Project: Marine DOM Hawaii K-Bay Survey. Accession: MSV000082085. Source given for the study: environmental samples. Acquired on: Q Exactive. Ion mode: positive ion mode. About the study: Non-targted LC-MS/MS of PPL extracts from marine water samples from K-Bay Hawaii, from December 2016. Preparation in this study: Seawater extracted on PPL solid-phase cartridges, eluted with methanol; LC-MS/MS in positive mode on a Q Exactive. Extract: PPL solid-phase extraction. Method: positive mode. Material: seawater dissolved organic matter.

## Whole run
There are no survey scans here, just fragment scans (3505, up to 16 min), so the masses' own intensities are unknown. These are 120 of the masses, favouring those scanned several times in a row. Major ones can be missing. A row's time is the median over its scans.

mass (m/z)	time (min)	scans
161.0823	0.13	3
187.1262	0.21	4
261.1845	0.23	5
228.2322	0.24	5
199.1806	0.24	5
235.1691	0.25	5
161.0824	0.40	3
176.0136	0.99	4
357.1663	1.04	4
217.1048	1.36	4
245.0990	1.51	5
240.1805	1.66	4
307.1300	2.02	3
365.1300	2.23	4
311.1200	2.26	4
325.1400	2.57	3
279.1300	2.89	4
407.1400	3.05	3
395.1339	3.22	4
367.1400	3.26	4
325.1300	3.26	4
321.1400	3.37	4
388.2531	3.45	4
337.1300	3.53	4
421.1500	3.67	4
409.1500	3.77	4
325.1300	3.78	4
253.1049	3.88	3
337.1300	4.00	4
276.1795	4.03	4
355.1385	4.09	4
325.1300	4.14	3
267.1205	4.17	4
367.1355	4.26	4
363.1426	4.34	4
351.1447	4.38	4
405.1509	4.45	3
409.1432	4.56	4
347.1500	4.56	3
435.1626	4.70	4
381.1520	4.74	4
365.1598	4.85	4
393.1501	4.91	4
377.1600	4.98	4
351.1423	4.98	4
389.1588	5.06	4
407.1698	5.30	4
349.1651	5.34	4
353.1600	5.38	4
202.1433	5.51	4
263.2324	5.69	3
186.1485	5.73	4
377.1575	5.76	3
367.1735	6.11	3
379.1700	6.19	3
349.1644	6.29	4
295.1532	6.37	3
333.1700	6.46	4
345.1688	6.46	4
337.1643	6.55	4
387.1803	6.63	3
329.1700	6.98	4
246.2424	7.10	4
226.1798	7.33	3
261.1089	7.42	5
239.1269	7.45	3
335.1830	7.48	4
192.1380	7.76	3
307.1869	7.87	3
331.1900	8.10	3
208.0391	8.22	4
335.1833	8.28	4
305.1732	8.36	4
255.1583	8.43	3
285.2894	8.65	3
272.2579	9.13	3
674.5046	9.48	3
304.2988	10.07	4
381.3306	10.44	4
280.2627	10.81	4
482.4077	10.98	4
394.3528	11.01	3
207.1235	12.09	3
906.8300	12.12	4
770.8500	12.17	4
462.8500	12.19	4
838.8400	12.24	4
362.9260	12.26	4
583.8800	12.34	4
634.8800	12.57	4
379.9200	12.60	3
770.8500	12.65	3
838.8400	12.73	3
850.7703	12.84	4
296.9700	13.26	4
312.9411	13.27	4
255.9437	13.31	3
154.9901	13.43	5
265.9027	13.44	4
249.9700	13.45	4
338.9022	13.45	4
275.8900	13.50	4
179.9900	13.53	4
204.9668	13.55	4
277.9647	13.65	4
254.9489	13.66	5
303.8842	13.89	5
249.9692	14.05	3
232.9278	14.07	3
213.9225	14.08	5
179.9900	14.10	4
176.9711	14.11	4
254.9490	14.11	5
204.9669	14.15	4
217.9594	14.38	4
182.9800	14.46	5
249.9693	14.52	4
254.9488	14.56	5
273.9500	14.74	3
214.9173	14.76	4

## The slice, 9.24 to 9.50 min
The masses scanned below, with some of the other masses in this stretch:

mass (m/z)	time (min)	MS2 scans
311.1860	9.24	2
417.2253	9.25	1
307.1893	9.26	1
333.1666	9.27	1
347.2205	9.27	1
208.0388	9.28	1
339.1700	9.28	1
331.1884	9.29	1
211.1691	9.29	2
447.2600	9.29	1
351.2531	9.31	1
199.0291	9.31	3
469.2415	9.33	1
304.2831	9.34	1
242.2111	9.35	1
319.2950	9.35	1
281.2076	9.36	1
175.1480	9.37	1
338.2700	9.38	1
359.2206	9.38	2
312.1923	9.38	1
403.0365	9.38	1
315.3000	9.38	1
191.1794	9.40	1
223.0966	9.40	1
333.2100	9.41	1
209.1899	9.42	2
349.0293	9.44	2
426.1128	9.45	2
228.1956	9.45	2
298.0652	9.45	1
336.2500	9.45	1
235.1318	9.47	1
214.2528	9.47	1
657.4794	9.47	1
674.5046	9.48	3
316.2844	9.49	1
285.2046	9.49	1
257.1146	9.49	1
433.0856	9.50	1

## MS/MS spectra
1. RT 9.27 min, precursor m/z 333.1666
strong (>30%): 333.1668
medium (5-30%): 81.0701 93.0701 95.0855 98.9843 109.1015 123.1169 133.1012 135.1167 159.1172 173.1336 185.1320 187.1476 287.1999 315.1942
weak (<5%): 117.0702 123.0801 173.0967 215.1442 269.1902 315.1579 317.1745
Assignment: C17H26NaO5+; most likely C17H26O5 as [M+Na]+. No structure assigned. Confidence 0.73.
Fragment ions: 333.1668 = precursor | 315.1579 = C17H24NaO4+ (H2O lost) | 215.1442 = C15H19O+ | 187.1476 = C14H19+ | 185.1320 = C14H17+ | 173.1336 = C13H17+ | 173.0967 = C12H13O+ | 159.1172 = C12H15+ | 135.1167 = C10H15+ | 133.1012 = C10H13+ | 123.1169 = C9H15+ | 123.0801 = C8H11O+ | 117.0702 = C9H9+ | 109.1015 = C8H13+ | 95.0855 = C7H11+ | 93.0701 = C7H9+ | 81.0701 = C6H9+

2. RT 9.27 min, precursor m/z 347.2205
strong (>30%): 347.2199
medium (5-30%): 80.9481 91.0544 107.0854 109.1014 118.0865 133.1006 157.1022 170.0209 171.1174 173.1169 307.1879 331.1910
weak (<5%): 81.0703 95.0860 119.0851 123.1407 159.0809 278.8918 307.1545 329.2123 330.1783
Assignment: The ion is C21H31O4+. Confidence 0.91.
Fragment ions: 347.2199 = precursor | 331.1910 = C20H27O4+ (CH4 lost) | 329.2123 = C21H29O3+ (H2O lost) | 173.1169 = C9H17O3+ | 171.1174 = C13H15+ | 159.0809 = C11H11O+ | 157.1022 = C12H13+ | 133.1006 = C10H13+ | 119.0851 = C9H11+ | 109.1014 = C8H13+ | 107.0854 = C8H11+ | 95.0860 = C7H11+ | 91.0544 = C7H7+ | 81.0703 = C6H9+

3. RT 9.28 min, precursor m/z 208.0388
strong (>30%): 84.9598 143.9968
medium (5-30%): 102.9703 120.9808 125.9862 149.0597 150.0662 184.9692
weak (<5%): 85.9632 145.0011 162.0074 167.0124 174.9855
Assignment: Probably not a sample metabolite as such: calcium adduct ion, CaC7H10N3O2+. Confidence 0.80.

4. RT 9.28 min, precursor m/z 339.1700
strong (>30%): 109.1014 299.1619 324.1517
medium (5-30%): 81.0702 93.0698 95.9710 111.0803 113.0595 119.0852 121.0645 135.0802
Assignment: Low-mass fragments fit 119.0852 C9H11+, 109.1014 C8H13+, 93.0698 C7H9+, 81.0702 C6H9+. No formula scored well. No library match.

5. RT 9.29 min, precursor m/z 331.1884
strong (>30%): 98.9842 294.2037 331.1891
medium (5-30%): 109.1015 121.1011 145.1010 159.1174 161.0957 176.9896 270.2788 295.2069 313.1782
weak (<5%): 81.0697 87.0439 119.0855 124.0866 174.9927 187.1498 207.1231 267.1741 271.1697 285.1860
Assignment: Best ion formula, uncertain: C20H27O4+. A better scan would help confirm this. Some main peaks are unassigned, so the spectrum may be mixed.

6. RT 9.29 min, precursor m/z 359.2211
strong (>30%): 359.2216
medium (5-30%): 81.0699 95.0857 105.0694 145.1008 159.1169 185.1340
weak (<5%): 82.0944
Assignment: The ion is C22H31O4+. Confidence 0.97.
Fragment ions: 359.2216 = precursor | 159.1169 = C12H15+ | 145.1008 = C11H13+ | 105.0694 = C8H9+ | 95.0857 = C7H11+ | 81.0699 = C6H9+
Candidates for C22H30O4 [M+H]+, with the chance of each: CC(=O)OCC12C(=CC(=O)CC1C)CCC1C3CCC(=O)C3(C)CCC12: 0.12 | none of these: 0.88

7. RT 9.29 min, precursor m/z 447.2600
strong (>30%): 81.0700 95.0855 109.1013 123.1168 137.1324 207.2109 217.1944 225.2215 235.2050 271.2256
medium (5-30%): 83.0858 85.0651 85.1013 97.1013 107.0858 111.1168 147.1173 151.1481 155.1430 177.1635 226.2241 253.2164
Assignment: Best ion formula, uncertain: C22H39O9+. Confidence 0.86.
Fragment ions: 271.2256 = C16H31O3+ | 253.2164 = C16H29O2+ | 235.2050 = C16H27O+ | 225.2215 = C15H29O+ | 217.1944 = C16H25+ | 207.2109 = C15H27+ | 177.1635 = C13H21+ | 155.1430 = C10H19O+ | 151.1481 = C11H19+ | 147.1173 = C11H15+ | 137.1324 = C10H17+ | 123.1168 = C9H15+ | 111.1168 = C8H15+ | 109.1013 = C8H13+ | 107.0858 = C8H11+ | 97.1013 = C7H13+ | 95.0855 = C7H11+ | 85.1013 = C6H13+ | 85.0651 = C5H9O+ | 83.0858 = C6H11+ | 81.0700 = C6H9+

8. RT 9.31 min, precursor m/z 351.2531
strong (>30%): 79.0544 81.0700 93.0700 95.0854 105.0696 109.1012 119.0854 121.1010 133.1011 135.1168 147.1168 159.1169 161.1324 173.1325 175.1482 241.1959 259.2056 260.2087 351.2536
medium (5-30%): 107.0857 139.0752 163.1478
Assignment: Probably MG 18:4, C21H34O4, as [M+H]+. Confidence 0.70.
Fragment ions: 351.2536 = precursor | 259.2056 = C18H27O+ (C3H8O3 lost) | 241.1959 = C18H25+ | 175.1482 = C13H19+ | 173.1325 = C13H17+ | 163.1478 = C12H19+ | 161.1324 = C12H17+ | 159.1169 = C12H15+ | 147.1168 = C11H15+ | 139.0752 = C8H11O2+ | 135.1168 = C10H15+ | 133.1011 = C10H13+ | 121.1010 = C9H13+ | 119.0854 = C9H11+ | 109.1012 = C8H13+ | 107.0857 = C8H11+ | 105.0696 = C8H9+ | 95.0854 = C7H11+ | 93.0700 = C7H9+ | 81.0700 = C6H9+ | 79.0544 = C6H7+

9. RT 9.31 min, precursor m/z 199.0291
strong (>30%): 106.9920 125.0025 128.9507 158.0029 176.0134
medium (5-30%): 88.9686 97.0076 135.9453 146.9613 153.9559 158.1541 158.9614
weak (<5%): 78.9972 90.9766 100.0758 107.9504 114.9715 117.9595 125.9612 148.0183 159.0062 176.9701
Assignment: Probably not a sample metabolite as such: iron adduct ion, FeC7H13NO2+. A better scan would help confirm this. Confidence 0.95.

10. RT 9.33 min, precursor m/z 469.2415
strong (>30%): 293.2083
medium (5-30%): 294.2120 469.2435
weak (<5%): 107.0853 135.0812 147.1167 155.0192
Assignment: C22H38NaO9+; most likely C22H38O9 as [M+Na]+. No structure assigned. Confidence 0.91.
Fragment ions: 469.2435 = precursor | 293.2083 = C16H30NaO3+

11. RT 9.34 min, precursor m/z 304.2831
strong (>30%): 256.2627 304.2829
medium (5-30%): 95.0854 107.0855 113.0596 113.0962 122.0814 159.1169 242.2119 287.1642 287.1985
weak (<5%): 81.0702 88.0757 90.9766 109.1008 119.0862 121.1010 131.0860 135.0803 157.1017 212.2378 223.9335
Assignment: Best ion formula, uncertain: C17H38NO3+. A better scan would help confirm this. Confidence 0.86.
Fragment ions: 304.2829 = precursor | 256.2627 = C16H34NO+ (CH4O2 lost) | 242.2119 = C14H28NO2+ | 212.2378 = C14H30N+ (C3H8O3 lost) | 122.0814 = C4H12NO3+ | 121.1010 = C9H13+ | 119.0862 = C9H11+ | 113.0962 = C7H13O+ | 113.0596 = C6H9O2+ | 109.1008 = C8H13+ | 107.0855 = C8H11+ | 95.0854 = C7H11+ | 88.0757 = C4H10NO+ | 81.0702 = C6H9+

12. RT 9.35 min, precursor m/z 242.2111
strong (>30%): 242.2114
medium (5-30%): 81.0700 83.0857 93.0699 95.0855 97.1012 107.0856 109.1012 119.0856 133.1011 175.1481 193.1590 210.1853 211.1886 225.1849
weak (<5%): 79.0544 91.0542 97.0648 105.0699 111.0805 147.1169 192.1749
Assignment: The ion is C14H28NO2+. Confidence 1.00.
Fragment ions: 242.2114 = precursor | 225.1849 = C14H25O2+ (NH3 lost) | 210.1853 = C13H24NO+ (CH4O lost) | 193.1590 = C13H21O+ | 192.1749 = C13H22N+ | 175.1481 = C13H19+ | 147.1169 = C11H15+ | 133.1011 = C10H13+ | 119.0856 = C9H11+ | 111.0805 = C7H11O+ | 109.1012 = C8H13+ | 107.0856 = C8H11+ | 105.0699 = C8H9+ | 97.1012 = C7H13+ | 97.0648 = C6H9O+ | 95.0855 = C7H11+ | 93.0699 = C7H9+ | 91.0542 = C7H7+ | 83.0857 = C6H11+ | 81.0700 = C6H9+ | 79.0544 = C6H7+

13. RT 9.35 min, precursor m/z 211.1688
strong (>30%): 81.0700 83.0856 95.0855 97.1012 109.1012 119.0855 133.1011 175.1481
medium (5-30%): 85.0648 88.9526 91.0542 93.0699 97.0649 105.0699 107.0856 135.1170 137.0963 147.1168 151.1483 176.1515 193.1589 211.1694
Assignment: The ion is C13H23O2+. Confidence 1.00.
Fragment ions: 211.1694 = precursor | 193.1589 = C13H21O+ (H2O lost) | 175.1481 = C13H19+ (2 H2O lost) | 151.1483 = C11H19+ (C2H4O2 lost) | 147.1168 = C11H15+ | 137.0963 = C9H13O+ (C4H10O lost) | 135.1170 = C10H15+ (C3H8O2 lost) | 133.1011 = C10H13+ | 109.1012 = C8H13+ | 107.0856 = C8H11+ | 105.0699 = C8H9+ | 97.1012 = C7H13+ | 97.0649 = C6H9O+ | 95.0855 = C7H11+ | 93.0699 = C7H9+ | 91.0542 = C7H7+ | 85.0648 = C5H9O+ | 83.0856 = C6H11+ | 81.0700 = C6H9+

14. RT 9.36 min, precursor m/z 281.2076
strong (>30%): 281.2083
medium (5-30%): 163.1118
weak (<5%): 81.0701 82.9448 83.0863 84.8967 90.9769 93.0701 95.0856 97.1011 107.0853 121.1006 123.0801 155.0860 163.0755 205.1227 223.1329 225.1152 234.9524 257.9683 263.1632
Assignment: Best ion formula, uncertain: C15H30NaO3+. This ion alone may not settle the call.

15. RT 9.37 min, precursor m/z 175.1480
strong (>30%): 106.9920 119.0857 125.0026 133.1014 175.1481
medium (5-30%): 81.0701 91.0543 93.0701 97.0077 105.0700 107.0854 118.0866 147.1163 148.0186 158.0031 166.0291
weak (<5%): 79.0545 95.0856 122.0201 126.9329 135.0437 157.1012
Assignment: The ion is C13H19+.

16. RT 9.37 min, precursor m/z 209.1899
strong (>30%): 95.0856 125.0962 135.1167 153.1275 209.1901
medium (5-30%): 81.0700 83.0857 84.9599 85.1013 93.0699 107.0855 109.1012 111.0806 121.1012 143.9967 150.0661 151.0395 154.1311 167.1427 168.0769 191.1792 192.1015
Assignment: The ion is C14H25O+. Confidence 1.00.
Fragment ions: 209.1901 = precursor | 191.1792 = C14H23+ (H2O lost) | 167.1427 = C11H19O+ (C3H6 lost) | 153.1275 = C10H17O+ (C4H8 lost) | 135.1167 = C10H15+ (C4H10O lost) | 125.0962 = C8H13O+ (C6H12 lost) | 121.1012 = C9H13+ (C5H12O lost) | 111.0806 = C7H11O+ (C7H14 lost) | 109.1012 = C8H13+ | 107.0855 = C8H11+ | 95.0856 = C7H11+ | 93.0699 = C7H9+ | 85.1013 = C6H13+ | 83.0857 = C6H11+ | 81.0700 = C6H9+

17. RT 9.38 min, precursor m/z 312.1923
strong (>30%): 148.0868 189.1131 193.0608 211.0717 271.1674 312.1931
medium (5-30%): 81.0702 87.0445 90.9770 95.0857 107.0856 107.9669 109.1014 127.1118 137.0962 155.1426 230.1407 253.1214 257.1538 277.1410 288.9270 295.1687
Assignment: Best ion formula, uncertain: C15H26N3O4+. Confidence 0.58.
Fragment ions: 312.1931 = precursor | 257.1538 = C15H19N3O+• | 230.1407 = C14H18N2O+• | 211.0717 = C9H11N2O4+ | 189.1131 = C9H17O4+ | 155.1426 = C10H19O+ | 148.0868 = C8H10N3+ | 137.0962 = C9H13O+ | 127.1118 = C8H15O+ | 109.1014 = C8H13+ | 107.0856 = C8H11+ | 95.0857 = C7H11+ | 87.0445 = C4H7O2+ | 81.0702 = C6H9+
Candidates for C15H22N2O4 [M+NH4]+, with the chance of each: Cc1ccc(NC(=O)OC(C)C)cc1NC(=O)OC(C)C: 0.38 | none of these: 0.62

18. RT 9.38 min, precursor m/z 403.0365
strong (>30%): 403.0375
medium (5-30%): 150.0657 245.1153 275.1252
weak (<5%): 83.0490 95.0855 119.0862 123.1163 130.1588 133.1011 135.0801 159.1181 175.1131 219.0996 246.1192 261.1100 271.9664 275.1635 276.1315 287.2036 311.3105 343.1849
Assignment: Low-mass fragments fit 133.1011 C10H13+, 130.1588 C8H20N+, 123.1163 C9H15+, 119.0862 C9H11+, 95.0855 C7H11+. No formula scored well. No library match.

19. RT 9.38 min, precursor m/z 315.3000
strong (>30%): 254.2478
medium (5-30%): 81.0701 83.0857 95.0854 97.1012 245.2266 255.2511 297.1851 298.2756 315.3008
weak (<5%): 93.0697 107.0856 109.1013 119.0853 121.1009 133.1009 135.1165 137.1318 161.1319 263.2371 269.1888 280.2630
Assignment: C18H39N2O2+; most likely C18H38N2O2 as [M+H]+. No structure assigned. Confidence 0.96.
Fragment ions: 315.3008 = precursor | 298.2756 = C18H36NO2+ (NH3 lost) | 254.2478 = C16H32NO+ (C2H7NO lost) | 109.1013 = C8H13+ | 97.1012 = C7H13+ | 95.0854 = C7H11+ | 83.0857 = C6H11+ | 81.0701 = C6H9+

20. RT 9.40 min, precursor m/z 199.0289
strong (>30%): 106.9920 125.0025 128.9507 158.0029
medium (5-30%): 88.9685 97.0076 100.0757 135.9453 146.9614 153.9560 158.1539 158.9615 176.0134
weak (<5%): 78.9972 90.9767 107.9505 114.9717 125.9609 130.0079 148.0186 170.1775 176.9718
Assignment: Probably not a sample metabolite as such: iron adduct ion, FeC7H13NO2+. A better scan would help confirm this. Confidence 0.95.

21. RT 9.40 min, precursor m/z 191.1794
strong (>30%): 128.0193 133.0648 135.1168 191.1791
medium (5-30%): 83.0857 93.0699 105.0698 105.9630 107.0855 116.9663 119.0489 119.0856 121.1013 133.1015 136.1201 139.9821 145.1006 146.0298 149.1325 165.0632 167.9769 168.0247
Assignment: Best ion formula, uncertain: C14H23+. Confidence 0.81.
Fragment ions: 191.1791 = precursor | 149.1325 = C11H17+ (C3H6 lost) | 135.1168 = C10H15+ (C4H8 lost) | 133.1015 = C10H13+ (C4H10 lost) | 121.1013 = C9H13+ (C5H10 lost) | 119.0856 = C9H11+ (C5H12 lost) | 107.0855 = C8H11+ (C6H12 lost) | 105.0698 = C8H9+ (C6H14 lost) | 93.0699 = C7H9+ (C7H14 lost) | 83.0857 = C6H11+

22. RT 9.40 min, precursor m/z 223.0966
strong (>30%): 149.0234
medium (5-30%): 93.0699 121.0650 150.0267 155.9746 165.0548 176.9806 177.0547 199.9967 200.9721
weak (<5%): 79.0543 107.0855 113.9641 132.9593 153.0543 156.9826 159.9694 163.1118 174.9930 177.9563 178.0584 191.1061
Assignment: C12H14O4, seen as [M+H]+; assigned to Diethyl phthalate, CCOC(=O)c1ccccc1C(=O)OCC. Confidence 0.92.
Fragment ions: 177.0547 = C10H9O3+ (C2H6O lost) | 165.0548 = C9H9O3+ (C3H6O lost) | 149.0234 = C8H5O3+ (C4H10O lost) | 121.0650 = C8H9O+ | 93.0699 = C7H9+
Candidates for C12H14O4 [M+H]+, with the chance of each: Diethyl phthalate, CCOC(=O)c1ccccc1C(=O)OCC: 0.92 | none of these: 0.08

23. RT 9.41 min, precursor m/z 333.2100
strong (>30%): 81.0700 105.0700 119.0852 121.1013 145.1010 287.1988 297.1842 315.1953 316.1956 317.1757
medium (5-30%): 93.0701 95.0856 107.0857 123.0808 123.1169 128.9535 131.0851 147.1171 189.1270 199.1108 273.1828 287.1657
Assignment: Low-mass fragments fit 147.1171 C11H15+, 145.1010 C11H13+, 131.0851 C10H11+, 123.1169 C9H15+, 121.1013 C9H13+, 119.0852 C9H11+, 107.0857 C8H11+, 105.0700 C8H9+, 95.0856 C7H11+, 93.0701 C7H9+, 81.0700 C6H9+. No formula scored well. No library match.

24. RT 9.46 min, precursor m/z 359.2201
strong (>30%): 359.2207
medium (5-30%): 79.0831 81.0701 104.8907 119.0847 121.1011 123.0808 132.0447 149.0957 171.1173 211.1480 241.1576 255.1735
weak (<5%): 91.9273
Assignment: Best ion formula, uncertain: C22H31O4+. A better scan would help confirm this. Confidence 0.89.
Fragment ions: 359.2207 = precursor | 255.1735 = C18H23O+ | 241.1576 = C17H21O+ | 211.1480 = C16H19+ | 171.1173 = C13H15+ | 149.0957 = C10H13O+ | 123.0808 = C8H11O+ | 121.1011 = C9H13+ | 119.0847 = C9H11+ | 81.0701 = C6H9+

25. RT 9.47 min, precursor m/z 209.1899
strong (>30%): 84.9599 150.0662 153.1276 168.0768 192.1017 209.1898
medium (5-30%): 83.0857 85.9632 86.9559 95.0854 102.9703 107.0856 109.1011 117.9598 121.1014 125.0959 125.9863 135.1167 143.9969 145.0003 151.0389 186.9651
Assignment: The ion is C14H25O+. Some main peaks are unassigned, so the spectrum may be mixed.

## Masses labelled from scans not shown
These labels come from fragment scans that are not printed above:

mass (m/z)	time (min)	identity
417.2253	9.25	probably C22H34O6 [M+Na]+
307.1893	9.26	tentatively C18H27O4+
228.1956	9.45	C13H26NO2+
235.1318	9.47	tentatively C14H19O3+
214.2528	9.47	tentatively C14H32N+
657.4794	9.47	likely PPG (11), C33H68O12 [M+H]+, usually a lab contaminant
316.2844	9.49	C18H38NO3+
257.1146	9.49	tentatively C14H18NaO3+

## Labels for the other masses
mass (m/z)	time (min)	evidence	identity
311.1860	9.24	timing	probably [M+H]+ of the molecule that gives 333.1666 (C17H26O5)
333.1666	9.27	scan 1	probably C17H26O5 [M+Na]+
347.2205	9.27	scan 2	C21H31O4+
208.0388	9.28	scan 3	probably a calcium adduct ion
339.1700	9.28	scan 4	unknown
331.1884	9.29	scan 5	tentatively C20H27O4+ (the spectrum may be mixed)
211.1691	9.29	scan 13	C13H23O2+
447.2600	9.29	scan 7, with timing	probably [M+H]+ of the molecule that gives 469.2415 (C22H38O9)
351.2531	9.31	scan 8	likely MG 18:4, C21H34O4 [M+H]+
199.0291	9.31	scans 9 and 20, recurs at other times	probably an iron adduct ion (perhaps background, or a peak's tail)
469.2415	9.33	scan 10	probably C22H38O9 [M+Na]+
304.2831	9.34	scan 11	tentatively C17H38NO3+
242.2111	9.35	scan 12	C14H28NO2+
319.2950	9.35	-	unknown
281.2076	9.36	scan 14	tentatively C15H30NaO3+
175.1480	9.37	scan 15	probably C13H19+
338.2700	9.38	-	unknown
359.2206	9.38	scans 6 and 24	C22H31O4+
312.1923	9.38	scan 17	tentatively C15H26N3O4+
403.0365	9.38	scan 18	unknown
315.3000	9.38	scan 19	probably C18H38N2O2 [M+H]+
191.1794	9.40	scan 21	tentatively C14H23+
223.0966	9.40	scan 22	Diethyl phthalate, C12H14O4 [M+H]+, usually a lab contaminant
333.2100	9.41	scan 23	unknown
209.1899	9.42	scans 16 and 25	C14H25O+
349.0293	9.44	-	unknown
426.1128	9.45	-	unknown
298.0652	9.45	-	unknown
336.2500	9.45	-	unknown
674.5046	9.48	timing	probably [M+NH4]+ of the molecule that gives 657.4794 (likely PPG (11)), usually a lab contaminant
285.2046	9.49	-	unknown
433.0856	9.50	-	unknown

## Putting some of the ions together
- At 9.27 min, 2 masses probably come from one molecule, C17H26O5: 333.1666 [M+Na]+ and 311.1860 [M+H]+.
- At 9.33 min, 2 masses probably come from one molecule, C22H38O9: 469.2415 [M+Na]+ and 447.2600 [M+H]+.
- At 9.47 min, 2 masses probably come from one molecule, likely PPG (11) (C33H68O12), usually a lab contaminant: 657.4794 [M+H]+ and 674.5046 [M+NH4]+.